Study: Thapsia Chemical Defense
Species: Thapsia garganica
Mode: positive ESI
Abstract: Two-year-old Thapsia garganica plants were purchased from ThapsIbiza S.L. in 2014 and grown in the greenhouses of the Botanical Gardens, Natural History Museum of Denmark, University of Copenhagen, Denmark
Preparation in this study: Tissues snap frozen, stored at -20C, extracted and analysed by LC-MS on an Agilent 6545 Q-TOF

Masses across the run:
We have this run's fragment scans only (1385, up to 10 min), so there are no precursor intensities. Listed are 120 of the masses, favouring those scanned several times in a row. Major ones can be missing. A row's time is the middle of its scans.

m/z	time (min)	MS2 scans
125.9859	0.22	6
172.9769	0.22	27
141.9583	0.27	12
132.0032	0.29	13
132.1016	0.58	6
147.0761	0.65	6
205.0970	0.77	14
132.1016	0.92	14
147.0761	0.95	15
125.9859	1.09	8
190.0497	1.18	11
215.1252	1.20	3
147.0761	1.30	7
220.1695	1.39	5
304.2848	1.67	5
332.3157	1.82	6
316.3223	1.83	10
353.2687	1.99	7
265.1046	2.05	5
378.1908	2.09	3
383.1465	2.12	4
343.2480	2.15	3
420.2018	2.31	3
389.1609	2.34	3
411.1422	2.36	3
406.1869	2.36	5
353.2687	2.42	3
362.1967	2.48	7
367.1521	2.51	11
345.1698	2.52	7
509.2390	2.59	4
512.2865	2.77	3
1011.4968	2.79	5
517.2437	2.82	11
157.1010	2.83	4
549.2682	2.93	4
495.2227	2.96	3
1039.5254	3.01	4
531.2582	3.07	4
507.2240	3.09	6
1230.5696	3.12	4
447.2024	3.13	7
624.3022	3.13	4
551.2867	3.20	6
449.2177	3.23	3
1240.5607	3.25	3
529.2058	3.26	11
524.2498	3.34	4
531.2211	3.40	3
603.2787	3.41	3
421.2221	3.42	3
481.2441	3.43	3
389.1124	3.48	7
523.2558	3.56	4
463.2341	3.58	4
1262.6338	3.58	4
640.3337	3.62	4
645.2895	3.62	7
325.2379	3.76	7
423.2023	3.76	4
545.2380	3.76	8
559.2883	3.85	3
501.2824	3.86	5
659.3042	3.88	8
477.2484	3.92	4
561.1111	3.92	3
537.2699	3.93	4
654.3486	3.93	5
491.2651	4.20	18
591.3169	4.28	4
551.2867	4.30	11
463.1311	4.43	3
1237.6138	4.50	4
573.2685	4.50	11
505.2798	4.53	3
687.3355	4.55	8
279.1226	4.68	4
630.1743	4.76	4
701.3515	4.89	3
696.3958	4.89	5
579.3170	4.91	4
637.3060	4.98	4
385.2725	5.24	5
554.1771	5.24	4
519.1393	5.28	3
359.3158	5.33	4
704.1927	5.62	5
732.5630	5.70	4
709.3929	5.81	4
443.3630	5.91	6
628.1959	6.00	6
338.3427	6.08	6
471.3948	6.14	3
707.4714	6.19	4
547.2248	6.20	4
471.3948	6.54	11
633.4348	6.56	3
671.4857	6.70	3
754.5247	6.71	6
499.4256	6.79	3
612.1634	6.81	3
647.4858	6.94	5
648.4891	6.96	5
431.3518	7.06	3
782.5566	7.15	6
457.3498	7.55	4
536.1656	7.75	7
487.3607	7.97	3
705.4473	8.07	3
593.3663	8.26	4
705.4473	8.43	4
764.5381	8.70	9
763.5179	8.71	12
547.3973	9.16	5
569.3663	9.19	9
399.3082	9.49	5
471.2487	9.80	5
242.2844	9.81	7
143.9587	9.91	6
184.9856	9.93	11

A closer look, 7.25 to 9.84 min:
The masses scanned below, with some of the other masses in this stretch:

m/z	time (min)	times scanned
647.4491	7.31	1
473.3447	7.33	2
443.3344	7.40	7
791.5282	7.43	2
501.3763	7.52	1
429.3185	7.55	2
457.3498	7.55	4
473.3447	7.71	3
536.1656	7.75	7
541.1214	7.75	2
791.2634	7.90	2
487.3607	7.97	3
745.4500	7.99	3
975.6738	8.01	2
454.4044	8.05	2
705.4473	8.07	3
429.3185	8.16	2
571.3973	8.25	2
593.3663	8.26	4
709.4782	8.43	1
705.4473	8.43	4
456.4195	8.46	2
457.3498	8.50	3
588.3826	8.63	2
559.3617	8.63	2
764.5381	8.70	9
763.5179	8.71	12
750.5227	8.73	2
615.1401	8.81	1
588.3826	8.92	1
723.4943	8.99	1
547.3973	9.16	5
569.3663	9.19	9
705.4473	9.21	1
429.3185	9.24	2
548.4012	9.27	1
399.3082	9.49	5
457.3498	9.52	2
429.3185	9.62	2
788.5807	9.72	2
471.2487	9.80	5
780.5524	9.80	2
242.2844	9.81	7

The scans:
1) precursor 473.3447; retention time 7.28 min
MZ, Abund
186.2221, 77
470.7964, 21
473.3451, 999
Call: Tentative composition C24H50NaO7+. This scan alone may not settle the call.

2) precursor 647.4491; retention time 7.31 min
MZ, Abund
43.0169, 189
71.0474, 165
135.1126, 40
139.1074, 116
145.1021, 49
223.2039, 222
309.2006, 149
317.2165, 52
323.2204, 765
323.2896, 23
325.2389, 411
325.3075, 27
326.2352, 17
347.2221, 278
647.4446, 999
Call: Tentative composition C36H64NaO8+.
Peaks: 43.0169 C2H3O+; 145.1021 C11H13+; 325.2389 C19H33O4+; 347.2221 C21H31O4+; 647.4446 C36H64NaO8+ (precursor)

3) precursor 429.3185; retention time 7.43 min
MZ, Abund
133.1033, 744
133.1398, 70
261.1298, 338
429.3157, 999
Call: Tentative composition C22H46NaO6+. This scan alone may not settle the call.

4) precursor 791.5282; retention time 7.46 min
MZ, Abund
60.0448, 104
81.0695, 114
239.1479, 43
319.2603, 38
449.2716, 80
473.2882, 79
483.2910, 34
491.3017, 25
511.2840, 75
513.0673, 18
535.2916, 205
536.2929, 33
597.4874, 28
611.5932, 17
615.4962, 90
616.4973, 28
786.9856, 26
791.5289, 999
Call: Precursor loses C6H8O6 to 615.4962. Fragments with one fitting formula: 81.0695 C6H9+, 60.0448 C2H6NO+. No confident formula. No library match.

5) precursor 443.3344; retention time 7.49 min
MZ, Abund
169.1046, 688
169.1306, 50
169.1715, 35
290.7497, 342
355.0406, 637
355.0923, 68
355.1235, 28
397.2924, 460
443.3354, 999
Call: Tentative composition C23H48NaO6+. This scan alone may not settle the call. Some main peaks are unassigned, so the spectrum may be mixed.

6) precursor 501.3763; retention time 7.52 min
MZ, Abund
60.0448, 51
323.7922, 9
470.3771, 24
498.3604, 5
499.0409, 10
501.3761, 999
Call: Tentative composition C26H54NaO7+. This scan alone may not settle the call.

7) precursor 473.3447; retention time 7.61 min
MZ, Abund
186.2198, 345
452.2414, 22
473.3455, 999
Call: Tentative composition C24H50NaO7+. This scan alone may not settle the call.

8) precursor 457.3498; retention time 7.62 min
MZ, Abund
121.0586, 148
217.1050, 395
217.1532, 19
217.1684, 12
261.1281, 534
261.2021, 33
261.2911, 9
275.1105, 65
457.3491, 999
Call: Tentative composition C24H50NaO6+. This scan alone may not settle the call.

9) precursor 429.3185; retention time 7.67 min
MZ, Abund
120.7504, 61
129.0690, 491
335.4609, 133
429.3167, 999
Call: Likely formula C22H46O6 ([M+Na]+, ion C22H46NaO6+). Likely class: Organooxygen compounds. This scan alone may not settle the call.
Structure candidates for C22H46O6 [M+Na]+, most likely first: Laureth-5, CCCCCCCCCCCCOCCOCCOCCOCCOCCO, p=0.18; CCCCCCCCCCC(C)OCCOCCOCCOCCOCCO, p=0.08; CCCCCCCCC(C)CCOCCOCCOCCOCCOCCO, p=0.04; not listed, p=0.70
Peaks: 129.0690 C10H9+; 429.3167 C22H46NaO6+ (precursor)

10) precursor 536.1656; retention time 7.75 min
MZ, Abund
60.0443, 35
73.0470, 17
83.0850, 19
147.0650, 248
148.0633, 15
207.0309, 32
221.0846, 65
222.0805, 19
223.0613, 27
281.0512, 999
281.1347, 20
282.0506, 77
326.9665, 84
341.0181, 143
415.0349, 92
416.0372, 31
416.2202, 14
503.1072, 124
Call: Reads as siloxane background ion.

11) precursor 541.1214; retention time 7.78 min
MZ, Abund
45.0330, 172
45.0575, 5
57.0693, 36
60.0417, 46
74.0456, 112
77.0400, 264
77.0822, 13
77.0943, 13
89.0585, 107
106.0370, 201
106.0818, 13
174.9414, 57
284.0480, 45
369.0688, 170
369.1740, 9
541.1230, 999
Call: Fragments with one fitting formula: 89.0585 C4H9O2+, 57.0693 C4H9+, 45.0330 C2H5O+. Often a marker: 89.0585 (polyethylene glycol unit); isomers are possible. No confident formula. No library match.

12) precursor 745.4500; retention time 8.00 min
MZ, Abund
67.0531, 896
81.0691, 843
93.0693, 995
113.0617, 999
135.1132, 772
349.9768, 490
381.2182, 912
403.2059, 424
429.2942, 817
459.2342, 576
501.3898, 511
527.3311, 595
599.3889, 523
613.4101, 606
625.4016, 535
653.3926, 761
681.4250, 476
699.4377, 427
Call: Precursor loses C5H8O4 to 613.4101, C6H10O4 to 599.3889. Fragments with one fitting formula: 93.0693 C7H9+. No confident formula. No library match.

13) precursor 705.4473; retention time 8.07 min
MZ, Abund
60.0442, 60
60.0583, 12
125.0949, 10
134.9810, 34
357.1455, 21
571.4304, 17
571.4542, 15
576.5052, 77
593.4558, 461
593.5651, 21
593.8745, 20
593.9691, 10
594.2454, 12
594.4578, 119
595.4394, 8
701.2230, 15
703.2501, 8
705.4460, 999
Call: The ion is C38H67NaO8P+.

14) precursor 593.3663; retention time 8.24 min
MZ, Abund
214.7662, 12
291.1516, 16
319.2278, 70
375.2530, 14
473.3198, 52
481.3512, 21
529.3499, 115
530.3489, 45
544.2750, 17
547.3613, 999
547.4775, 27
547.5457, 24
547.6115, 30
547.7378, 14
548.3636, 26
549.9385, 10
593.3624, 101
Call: Precursor loses CH2O2 to 547.3613, CH2O2 + H2O to 529.3499. No confident formula. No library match.

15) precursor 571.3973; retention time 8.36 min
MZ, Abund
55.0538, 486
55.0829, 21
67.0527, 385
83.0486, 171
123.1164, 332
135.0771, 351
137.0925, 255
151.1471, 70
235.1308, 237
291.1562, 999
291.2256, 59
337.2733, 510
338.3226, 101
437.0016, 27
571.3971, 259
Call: Fragments with one fitting formula: 123.1164 C9H15+, 55.0538 C4H7+. Candidate ion formulas, none certain: C33H56NaO6+, score 0.20. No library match.

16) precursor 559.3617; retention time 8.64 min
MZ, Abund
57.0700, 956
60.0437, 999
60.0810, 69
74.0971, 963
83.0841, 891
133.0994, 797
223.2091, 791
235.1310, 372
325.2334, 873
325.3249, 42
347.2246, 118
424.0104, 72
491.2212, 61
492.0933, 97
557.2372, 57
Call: Fragments with one fitting formula: 74.0971 C4H12N+, 60.0810 C3H10N+, 60.0437 C2H6NO+, 57.0700 C4H9+. No confident formula. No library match.

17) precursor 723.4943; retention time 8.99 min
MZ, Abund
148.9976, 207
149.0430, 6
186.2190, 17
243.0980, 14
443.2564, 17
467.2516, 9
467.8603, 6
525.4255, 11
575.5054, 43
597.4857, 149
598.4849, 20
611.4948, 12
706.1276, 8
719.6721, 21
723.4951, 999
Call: Tentatively CCCCCC=CCC=CCCCCCCCC(=O)OCC(COP(=O)(O)OCC)OC(=O)CCCCCCCCCCCCCCC or a related isomer (C39H73O8P, [M+Na]+). Likely class: Glycerophospholipids.
Peaks: 148.9976 C2H7NaO4P+; 443.2564 C23H40O6P+; 467.2516 C23H41NaO6P+; 575.5054 C37H67O4+; 723.4951 C39H73NaO8P+ (precursor)

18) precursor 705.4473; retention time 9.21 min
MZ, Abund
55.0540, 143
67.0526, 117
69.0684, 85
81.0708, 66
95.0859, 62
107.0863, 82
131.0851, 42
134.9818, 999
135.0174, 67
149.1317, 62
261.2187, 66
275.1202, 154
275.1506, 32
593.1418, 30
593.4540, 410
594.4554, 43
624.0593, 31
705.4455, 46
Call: Fragments with one fitting formula: 149.1317 C11H17+, 107.0863 C8H11+, 95.0859 C7H11+, 81.0708 C6H9+, 55.0540 C4H7+. Candidate ion formulas, none certain: C38H67NaO8P+, score 0.09. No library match.

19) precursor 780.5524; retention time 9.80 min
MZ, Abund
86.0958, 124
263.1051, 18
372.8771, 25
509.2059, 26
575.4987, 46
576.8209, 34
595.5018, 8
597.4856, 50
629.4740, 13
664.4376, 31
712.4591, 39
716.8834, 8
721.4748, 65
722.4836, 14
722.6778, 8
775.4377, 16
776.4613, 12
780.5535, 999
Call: Likely formula C42H80NO8P ([M+Na]+, ion C42H80NNaO8P+). Likely class: Glycerophospholipids.
Peaks: 86.0958 C5H12N+; 721.4748 C39H71NaO8P+; 722.4836 C39H72NaO8P+•; 780.5535 C42H80NNaO8P+ (precursor)

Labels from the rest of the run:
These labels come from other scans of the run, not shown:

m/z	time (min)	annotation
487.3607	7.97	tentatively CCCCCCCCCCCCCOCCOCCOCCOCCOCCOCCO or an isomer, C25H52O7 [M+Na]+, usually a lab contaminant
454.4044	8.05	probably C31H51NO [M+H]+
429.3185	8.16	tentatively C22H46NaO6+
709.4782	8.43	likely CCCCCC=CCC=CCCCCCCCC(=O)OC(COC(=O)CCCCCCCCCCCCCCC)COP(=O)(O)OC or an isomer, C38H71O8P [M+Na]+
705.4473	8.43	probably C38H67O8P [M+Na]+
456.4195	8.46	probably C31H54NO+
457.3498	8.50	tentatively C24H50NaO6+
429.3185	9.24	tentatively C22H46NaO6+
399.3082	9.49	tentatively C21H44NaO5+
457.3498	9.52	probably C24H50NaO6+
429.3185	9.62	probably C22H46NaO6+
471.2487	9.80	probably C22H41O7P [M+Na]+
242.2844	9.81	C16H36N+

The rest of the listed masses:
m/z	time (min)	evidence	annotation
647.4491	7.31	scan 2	tentatively C36H64NaO8+
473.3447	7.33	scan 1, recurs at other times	tentatively C24H50NaO7+ (perhaps background, or a peak's tail)
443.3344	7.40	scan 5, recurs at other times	tentatively C23H48NaO6+ (the spectrum may be mixed) (perhaps background, or a peak's tail)
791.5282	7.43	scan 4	unknown
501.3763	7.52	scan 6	tentatively C26H54NaO7+
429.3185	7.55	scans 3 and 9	probably C22H46O6 [M+Na]+
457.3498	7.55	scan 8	tentatively C24H50NaO6+
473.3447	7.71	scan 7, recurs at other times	tentatively C24H50NaO7+ (perhaps background, or a peak's tail)
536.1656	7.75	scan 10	probably a siloxane background ion
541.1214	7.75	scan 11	unknown
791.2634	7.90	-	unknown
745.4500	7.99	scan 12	unknown
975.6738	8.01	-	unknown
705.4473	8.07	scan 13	probably C38H67NaO8P+
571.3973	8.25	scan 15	unknown
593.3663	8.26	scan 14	unknown
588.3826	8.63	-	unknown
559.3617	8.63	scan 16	unknown
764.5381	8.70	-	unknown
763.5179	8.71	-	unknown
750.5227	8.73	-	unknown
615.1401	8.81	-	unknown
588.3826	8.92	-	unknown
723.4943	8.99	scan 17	tentatively CCCCCC=CCC=CCCCCCCCC(=O)OCC(COP(=O)(O)OCC)OC(=O)CCCCCCCCCCCCCCC or an isomer, C39H73O8P [M+Na]+
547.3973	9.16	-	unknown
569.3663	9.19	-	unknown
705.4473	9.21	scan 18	unknown
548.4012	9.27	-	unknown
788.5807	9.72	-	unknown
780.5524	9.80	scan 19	probably C42H80NO8P [M+Na]+